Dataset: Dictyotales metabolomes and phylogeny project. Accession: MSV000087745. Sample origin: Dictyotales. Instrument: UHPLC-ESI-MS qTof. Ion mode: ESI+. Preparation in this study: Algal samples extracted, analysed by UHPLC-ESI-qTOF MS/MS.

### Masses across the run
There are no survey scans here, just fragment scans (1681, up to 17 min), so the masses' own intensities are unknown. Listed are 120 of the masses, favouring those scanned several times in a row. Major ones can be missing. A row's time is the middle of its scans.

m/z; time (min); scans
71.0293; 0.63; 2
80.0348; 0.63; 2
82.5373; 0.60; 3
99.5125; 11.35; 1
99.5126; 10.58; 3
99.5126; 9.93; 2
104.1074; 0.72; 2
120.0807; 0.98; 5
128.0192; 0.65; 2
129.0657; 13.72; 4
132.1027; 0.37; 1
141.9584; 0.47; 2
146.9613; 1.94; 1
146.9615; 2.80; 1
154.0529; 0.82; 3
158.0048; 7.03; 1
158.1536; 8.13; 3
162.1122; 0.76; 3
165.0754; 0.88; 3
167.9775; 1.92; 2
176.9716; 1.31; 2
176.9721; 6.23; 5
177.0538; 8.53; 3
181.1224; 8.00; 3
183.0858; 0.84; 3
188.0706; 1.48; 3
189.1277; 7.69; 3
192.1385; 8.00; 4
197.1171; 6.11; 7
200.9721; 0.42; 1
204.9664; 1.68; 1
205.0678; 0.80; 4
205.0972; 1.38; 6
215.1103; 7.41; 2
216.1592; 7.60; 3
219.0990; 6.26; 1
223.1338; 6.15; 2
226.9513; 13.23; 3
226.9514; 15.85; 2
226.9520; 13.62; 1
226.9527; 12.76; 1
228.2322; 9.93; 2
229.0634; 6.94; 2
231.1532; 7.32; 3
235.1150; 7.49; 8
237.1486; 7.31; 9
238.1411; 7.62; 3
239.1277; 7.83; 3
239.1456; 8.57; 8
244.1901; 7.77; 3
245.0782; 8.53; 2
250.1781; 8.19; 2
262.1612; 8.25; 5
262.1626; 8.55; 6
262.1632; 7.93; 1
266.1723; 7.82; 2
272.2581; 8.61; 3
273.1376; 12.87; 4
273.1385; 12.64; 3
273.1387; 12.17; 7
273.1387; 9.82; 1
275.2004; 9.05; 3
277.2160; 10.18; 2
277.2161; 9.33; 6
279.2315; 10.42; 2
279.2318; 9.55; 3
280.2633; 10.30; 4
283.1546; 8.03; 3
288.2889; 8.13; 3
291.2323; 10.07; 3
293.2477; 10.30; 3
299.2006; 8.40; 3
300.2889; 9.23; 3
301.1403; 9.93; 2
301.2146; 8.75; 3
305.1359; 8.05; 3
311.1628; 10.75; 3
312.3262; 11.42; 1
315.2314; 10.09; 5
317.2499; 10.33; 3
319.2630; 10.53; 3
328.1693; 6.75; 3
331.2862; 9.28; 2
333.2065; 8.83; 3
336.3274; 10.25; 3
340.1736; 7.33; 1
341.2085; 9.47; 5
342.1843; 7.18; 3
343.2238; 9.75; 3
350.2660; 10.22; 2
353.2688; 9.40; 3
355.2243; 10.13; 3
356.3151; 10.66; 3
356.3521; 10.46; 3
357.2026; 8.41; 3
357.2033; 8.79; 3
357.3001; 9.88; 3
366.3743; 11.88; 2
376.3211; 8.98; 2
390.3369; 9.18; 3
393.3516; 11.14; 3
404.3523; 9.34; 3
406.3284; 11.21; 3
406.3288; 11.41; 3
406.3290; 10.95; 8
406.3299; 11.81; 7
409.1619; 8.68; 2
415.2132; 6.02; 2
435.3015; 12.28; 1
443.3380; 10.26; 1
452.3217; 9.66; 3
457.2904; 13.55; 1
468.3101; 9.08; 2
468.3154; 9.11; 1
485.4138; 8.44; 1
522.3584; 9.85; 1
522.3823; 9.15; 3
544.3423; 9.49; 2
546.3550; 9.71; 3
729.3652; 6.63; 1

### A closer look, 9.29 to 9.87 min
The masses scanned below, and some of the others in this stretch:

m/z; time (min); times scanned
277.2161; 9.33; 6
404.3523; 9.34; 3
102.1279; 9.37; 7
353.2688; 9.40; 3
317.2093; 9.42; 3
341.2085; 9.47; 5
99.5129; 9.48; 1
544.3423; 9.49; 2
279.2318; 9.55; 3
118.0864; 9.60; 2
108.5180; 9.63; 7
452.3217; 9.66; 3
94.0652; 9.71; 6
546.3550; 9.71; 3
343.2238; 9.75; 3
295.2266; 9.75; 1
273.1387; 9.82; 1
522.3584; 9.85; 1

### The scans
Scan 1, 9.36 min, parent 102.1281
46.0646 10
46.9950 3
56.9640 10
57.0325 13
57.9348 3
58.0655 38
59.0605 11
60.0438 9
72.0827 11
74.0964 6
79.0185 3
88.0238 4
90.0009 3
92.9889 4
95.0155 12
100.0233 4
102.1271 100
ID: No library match. No formula scored well. Neutral losses: C2H4 to 74.0964, C4H8 to 46.0646. Low-mass fragments fit 74.0964 C4H12N+, 58.0655 C3H8N+, 46.0646 C2H8N+.

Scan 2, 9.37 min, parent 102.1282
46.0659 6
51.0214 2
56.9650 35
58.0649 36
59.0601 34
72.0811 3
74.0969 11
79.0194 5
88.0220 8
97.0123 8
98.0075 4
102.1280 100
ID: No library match. No formula scored well. Neutral losses: C2H4 to 74.0969, C4H8 to 46.0659. Low-mass fragments fit 74.0969 C4H12N+, 72.0811 C4H10N+, 58.0649 C3H8N+.

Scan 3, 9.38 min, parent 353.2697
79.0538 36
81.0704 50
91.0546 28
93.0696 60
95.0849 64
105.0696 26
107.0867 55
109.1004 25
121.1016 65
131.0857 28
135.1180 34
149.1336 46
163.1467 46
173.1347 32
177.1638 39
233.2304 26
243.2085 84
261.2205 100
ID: The ion is C21H37O4+.

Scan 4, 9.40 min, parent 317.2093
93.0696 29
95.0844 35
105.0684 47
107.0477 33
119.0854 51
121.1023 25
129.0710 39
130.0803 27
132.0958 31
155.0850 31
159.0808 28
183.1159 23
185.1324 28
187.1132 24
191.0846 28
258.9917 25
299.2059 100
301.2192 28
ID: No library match. No formula scored well. Low-mass fragments fit 119.0854 C9H11+, 93.0696 C7H9+.

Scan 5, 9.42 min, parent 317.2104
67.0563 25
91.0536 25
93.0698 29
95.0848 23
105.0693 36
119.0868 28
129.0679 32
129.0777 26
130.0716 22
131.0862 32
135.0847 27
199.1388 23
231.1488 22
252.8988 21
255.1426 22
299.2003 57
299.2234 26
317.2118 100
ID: The ion is C20H29O3+.

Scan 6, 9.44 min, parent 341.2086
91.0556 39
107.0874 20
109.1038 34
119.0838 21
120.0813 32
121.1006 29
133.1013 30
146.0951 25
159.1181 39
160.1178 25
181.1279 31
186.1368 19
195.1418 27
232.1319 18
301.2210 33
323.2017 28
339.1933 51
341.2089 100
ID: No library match. No formula scored well. Low-mass fragments fit 133.1013 C10H13+, 120.0813 C8H10N+. Often a marker: 120.0813 (phenylalanine immonium); isomers are possible.

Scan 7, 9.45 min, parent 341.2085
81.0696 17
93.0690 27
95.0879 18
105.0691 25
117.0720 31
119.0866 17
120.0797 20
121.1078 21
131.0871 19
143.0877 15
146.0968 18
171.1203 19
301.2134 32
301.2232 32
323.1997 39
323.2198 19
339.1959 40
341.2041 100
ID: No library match. No formula scored well. Neutral losses: H2O to 323.1997. Low-mass fragments fit 146.0968 C10H12N+, 81.0696 C6H9+.

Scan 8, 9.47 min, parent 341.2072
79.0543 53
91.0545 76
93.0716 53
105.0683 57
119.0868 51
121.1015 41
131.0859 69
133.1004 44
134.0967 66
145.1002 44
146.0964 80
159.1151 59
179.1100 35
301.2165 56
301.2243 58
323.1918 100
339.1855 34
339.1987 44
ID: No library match. No formula scored well. Low-mass fragments fit 146.0964 C10H12N+, 134.0967 C9H12N+, 131.0859 C10H11+, 121.1015 C9H13+, 91.0545 C7H7+, 79.0543 C6H7+. Often a marker: 91.0545 (benzyl or tropylium); isomers are possible.

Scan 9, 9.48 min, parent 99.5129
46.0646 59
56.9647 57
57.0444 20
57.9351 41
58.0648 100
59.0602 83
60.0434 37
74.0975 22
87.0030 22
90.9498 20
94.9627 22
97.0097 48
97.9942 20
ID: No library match. No formula scored well.

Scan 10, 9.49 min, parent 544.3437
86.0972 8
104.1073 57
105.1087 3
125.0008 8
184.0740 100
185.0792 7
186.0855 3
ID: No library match. No formula scored well. Low-mass fragments fit 104.1073 C5H14NO+, 86.0972 C5H12N+. Often a marker: 104.1073 (choline); isomers are possible.

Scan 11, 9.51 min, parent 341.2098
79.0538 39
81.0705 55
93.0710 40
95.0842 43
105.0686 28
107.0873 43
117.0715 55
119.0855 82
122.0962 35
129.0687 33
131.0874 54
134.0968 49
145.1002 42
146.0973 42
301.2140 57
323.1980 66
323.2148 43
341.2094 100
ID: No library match. No formula scored well. Low-mass fragments fit 134.0968 C9H12N+, 122.0962 C8H12N+, 119.0855 C9H11+, 81.0705 C6H9+, 79.0538 C6H7+.

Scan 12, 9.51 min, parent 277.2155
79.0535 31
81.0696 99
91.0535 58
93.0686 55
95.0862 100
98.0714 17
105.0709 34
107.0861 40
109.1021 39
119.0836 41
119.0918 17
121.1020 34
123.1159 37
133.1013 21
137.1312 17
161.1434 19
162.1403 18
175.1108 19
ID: The ion is C18H29O2+. This scan alone may not settle the call. Estimated probability 0.98.
Peak formulas, by exact mass:
  79.0535 = C6H7+ (loss of C12H22O2)
  81.0696 = C6H9+ (loss of C12H20O2)
  91.0535 = C7H7+ (loss of C11H22O2)
  95.0862 = C7H11+ (loss of C11H18O2)
  105.0709 = C8H9+ (loss of C10H20O2)
  107.0861 = C8H11+ (loss of C10H18O2)
  109.1021 = C8H13+ (loss of C10H16O2)
  121.1020 = C9H13+ (loss of C9H16O2)
  133.1013 = C10H13+ (loss of C8H16O2)
  162.1403 = C12H18+•

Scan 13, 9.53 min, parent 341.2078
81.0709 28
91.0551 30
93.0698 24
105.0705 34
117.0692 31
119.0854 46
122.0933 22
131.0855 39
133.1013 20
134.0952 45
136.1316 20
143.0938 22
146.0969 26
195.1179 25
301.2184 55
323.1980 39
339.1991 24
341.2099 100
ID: Ion formula probably C20H30NaO3+. This scan alone may not settle the call.

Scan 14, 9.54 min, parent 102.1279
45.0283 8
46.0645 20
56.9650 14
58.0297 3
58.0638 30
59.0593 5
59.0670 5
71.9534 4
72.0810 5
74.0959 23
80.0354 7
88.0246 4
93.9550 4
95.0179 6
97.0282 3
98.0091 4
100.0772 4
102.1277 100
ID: The ion is C6H16N+.

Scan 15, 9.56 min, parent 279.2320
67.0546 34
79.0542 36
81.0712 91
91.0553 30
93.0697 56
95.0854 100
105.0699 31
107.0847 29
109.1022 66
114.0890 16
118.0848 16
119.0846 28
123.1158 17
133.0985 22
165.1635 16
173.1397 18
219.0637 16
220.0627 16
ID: The ion is C18H31O2+.

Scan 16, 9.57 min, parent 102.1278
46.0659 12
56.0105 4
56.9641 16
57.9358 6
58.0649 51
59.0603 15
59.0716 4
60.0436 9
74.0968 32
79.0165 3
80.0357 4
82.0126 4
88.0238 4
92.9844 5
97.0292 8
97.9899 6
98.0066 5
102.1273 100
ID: Tentatively Triethylamine, CCN(CC)CC (C6H15N, [M+H]+). Estimated probability 0.63. Class: Organonitrogen compounds.
Peak formulas, by exact mass:
  46.0659 = C2H8N+ (loss of C4H8)
  58.0649 = C3H8N+ (loss of C3H8)
  74.0968 = C4H12N+ (loss of C2H4)
  102.1273 = C6H16N+ precursor
Candidates for C6H15N [M+H]+, with the chance of each:
  0.63 Triethylamine, CCN(CC)CC
  0.37 other

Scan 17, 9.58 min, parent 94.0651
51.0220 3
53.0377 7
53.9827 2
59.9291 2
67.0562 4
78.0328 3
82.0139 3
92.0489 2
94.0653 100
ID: The ion is C6H8N+. This scan alone may not settle the call.

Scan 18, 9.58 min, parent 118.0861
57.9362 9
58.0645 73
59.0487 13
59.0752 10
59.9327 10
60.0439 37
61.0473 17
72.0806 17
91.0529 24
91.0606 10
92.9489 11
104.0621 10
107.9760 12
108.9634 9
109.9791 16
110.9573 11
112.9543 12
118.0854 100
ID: The ion is C5H12NO2+.

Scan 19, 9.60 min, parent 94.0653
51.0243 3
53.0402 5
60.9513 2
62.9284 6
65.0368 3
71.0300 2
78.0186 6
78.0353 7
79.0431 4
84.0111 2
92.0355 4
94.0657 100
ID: Ion formula probably C6H8N+.

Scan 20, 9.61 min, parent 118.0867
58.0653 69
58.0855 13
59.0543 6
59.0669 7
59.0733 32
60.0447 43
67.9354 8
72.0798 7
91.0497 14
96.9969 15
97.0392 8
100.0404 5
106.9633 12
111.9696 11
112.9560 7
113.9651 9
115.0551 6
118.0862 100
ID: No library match. No formula scored well. Neutral losses: C2H4O2 to 58.0653. Low-mass fragments fit 60.0447 C2H6NO+, 58.0653 C3H8N+.

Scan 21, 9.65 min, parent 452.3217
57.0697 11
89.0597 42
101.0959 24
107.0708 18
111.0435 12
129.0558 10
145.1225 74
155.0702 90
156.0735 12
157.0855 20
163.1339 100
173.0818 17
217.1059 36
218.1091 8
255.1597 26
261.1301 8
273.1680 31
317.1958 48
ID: Tentatively Bis[2-(2-butoxyethoxy)ethyl] hexandioate, CCCCOCCOCCOC(=O)CCCCC(=O)OCCOCCOCCCC (C22H42O8, [M+NH4]+). Estimated probability 0.55.
Peak formulas, by exact mass:
  57.0697 = C4H9+
  89.0597 = C4H9O2+
  101.0959 = C6H13O+
  107.0708 = C4H11O3+
  111.0435 = C6H7O2+
  129.0558 = C6H9O3+
  145.1225 = C8H17O2+
  155.0702 = C8H11O3+
  157.0855 = C8H13O3+
  163.1339 = C8H19O3+
  173.0818 = C8H13O4+
Candidates for C22H42O8 [M+NH4]+, with the chance of each:
  0.55 Bis[2-(2-butoxyethoxy)ethyl] hexandioate, CCCCOCCOCCOC(=O)CCCCC(=O)OCCOCCOCCCC
  0.03 bis[2-(2-butoxyethoxy)ethyl] 2-propylpropanedioate, CCCCOCCOCCOC(=O)C(CCC)C(=O)OCCOCCOCCCC
  0.42 other

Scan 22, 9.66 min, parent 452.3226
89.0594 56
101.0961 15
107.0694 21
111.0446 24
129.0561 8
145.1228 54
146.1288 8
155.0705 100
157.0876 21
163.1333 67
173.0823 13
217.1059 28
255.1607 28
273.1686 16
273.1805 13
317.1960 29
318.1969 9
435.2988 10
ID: Likely Bis[2-(2-butoxyethoxy)ethyl] hexandioate, CCCCOCCOCCOC(=O)CCCCC(=O)OCCOCCOCCCC or a close isomer (C22H42O8, [M+NH4]+). Estimated probability 0.89.
Peak formulas, by exact mass:
  89.0594 = C4H9O2+
  101.0961 = C6H13O+
  111.0446 = C6H7O2+
  145.1228 = C8H17O2+
  155.0705 = C8H11O3+
  163.1333 = C8H19O3+
Candidates for C22H42O8 [M+NH4]+, with the chance of each:
  0.23 Bis[2-(2-butoxyethoxy)ethyl] hexandioate, CCCCOCCOCCOC(=O)CCCCC(=O)OCCOCCOCCCC
  0.04 bis[2-(2-butoxyethoxy)ethyl] 2-propylpropanedioate, CCCCOCCOCCOC(=O)C(CCC)C(=O)OCCOCCOCCCC
  0.04 bis[2-(2-butoxyethoxy)ethyl] 3-methylpentanedioate, CCCCOCCOCCOC(=O)CC(C)CC(=O)OCCOCCOCCCC
  0.69 other

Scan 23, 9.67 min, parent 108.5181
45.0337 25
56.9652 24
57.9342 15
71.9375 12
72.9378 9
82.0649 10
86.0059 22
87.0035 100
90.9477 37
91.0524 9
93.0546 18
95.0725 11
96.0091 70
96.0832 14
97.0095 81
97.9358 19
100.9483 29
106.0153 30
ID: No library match. No formula scored well.

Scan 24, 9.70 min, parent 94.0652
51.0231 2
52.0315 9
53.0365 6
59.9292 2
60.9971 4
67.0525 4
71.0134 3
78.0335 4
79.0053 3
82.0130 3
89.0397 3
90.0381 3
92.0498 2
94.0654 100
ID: Ion formula probably C6H8N+.

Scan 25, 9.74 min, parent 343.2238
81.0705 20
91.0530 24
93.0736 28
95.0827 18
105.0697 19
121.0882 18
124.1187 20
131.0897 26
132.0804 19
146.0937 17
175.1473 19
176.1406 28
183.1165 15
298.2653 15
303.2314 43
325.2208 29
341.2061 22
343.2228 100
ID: Ion formula probably C20H32NaO3+.

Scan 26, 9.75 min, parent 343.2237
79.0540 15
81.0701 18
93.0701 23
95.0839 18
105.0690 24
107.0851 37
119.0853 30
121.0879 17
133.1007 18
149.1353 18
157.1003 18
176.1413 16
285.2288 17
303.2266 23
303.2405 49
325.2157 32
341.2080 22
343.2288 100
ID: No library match. No formula scored well. Low-mass fragments fit 133.1007 C10H13+, 119.0853 C9H11+, 107.0851 C8H11+, 93.0701 C7H9+, 81.0701 C6H9+, 79.0540 C6H7+.

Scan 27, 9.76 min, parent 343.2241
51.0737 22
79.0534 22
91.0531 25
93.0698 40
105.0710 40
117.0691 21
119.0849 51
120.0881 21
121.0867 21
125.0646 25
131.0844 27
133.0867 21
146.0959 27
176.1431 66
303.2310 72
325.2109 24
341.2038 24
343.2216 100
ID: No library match. No formula scored well. Low-mass fragments fit 133.0867 C6H13O3+, 121.0867 C5H13O3+, 93.0698 C7H9+. Often a marker: 133.0867 (polyethylene glycol unit); isomers are possible.

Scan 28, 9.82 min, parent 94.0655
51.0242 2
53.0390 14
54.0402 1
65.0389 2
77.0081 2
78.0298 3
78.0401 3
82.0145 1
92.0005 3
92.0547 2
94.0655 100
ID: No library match. No formula scored well. Low-mass fragments fit 65.0389 C5H5+, 53.0390 C4H5+.

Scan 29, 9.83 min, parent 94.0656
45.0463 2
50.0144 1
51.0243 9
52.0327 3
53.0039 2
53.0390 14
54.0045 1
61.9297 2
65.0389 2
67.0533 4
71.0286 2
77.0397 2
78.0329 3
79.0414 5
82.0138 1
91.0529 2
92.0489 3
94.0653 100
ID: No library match. No formula scored well. Neutral losses: NH3 to 77.0397. Low-mass fragments fit 92.0489 C6H6N+, 65.0389 C5H5+, 53.0390 C4H5+.

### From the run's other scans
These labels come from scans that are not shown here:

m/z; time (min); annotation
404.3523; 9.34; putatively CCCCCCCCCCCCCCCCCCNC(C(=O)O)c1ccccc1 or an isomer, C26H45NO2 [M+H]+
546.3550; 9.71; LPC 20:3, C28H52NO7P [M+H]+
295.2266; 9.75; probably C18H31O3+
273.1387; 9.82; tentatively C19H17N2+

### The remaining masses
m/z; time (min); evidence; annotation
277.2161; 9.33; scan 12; probably C18H29O2+
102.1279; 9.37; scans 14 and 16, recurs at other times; tentatively Triethylamine, C6H15N [M+H]+, usually a lab contaminant (perhaps background, or a peak's tail)
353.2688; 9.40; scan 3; probably C21H37O4+
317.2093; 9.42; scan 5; probably C20H29O3+
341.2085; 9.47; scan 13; tentatively C20H30NaO3+
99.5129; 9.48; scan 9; unlabelled
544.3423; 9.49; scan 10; unlabelled
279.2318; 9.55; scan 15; probably C18H31O2+
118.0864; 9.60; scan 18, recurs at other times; probably C5H12NO2+ (perhaps background, or a peak's tail)
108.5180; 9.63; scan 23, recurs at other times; unlabelled (perhaps background, or a peak's tail)
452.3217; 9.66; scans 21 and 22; likely Bis[2-(2-butoxyethoxy)ethyl] hexandioate or an isomer, C22H42O8 [M+NH4]+, usually a lab contaminant
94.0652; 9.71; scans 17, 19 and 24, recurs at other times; probably C6H8N+ (perhaps background, or a peak's tail)
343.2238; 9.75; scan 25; tentatively C20H32NaO3+
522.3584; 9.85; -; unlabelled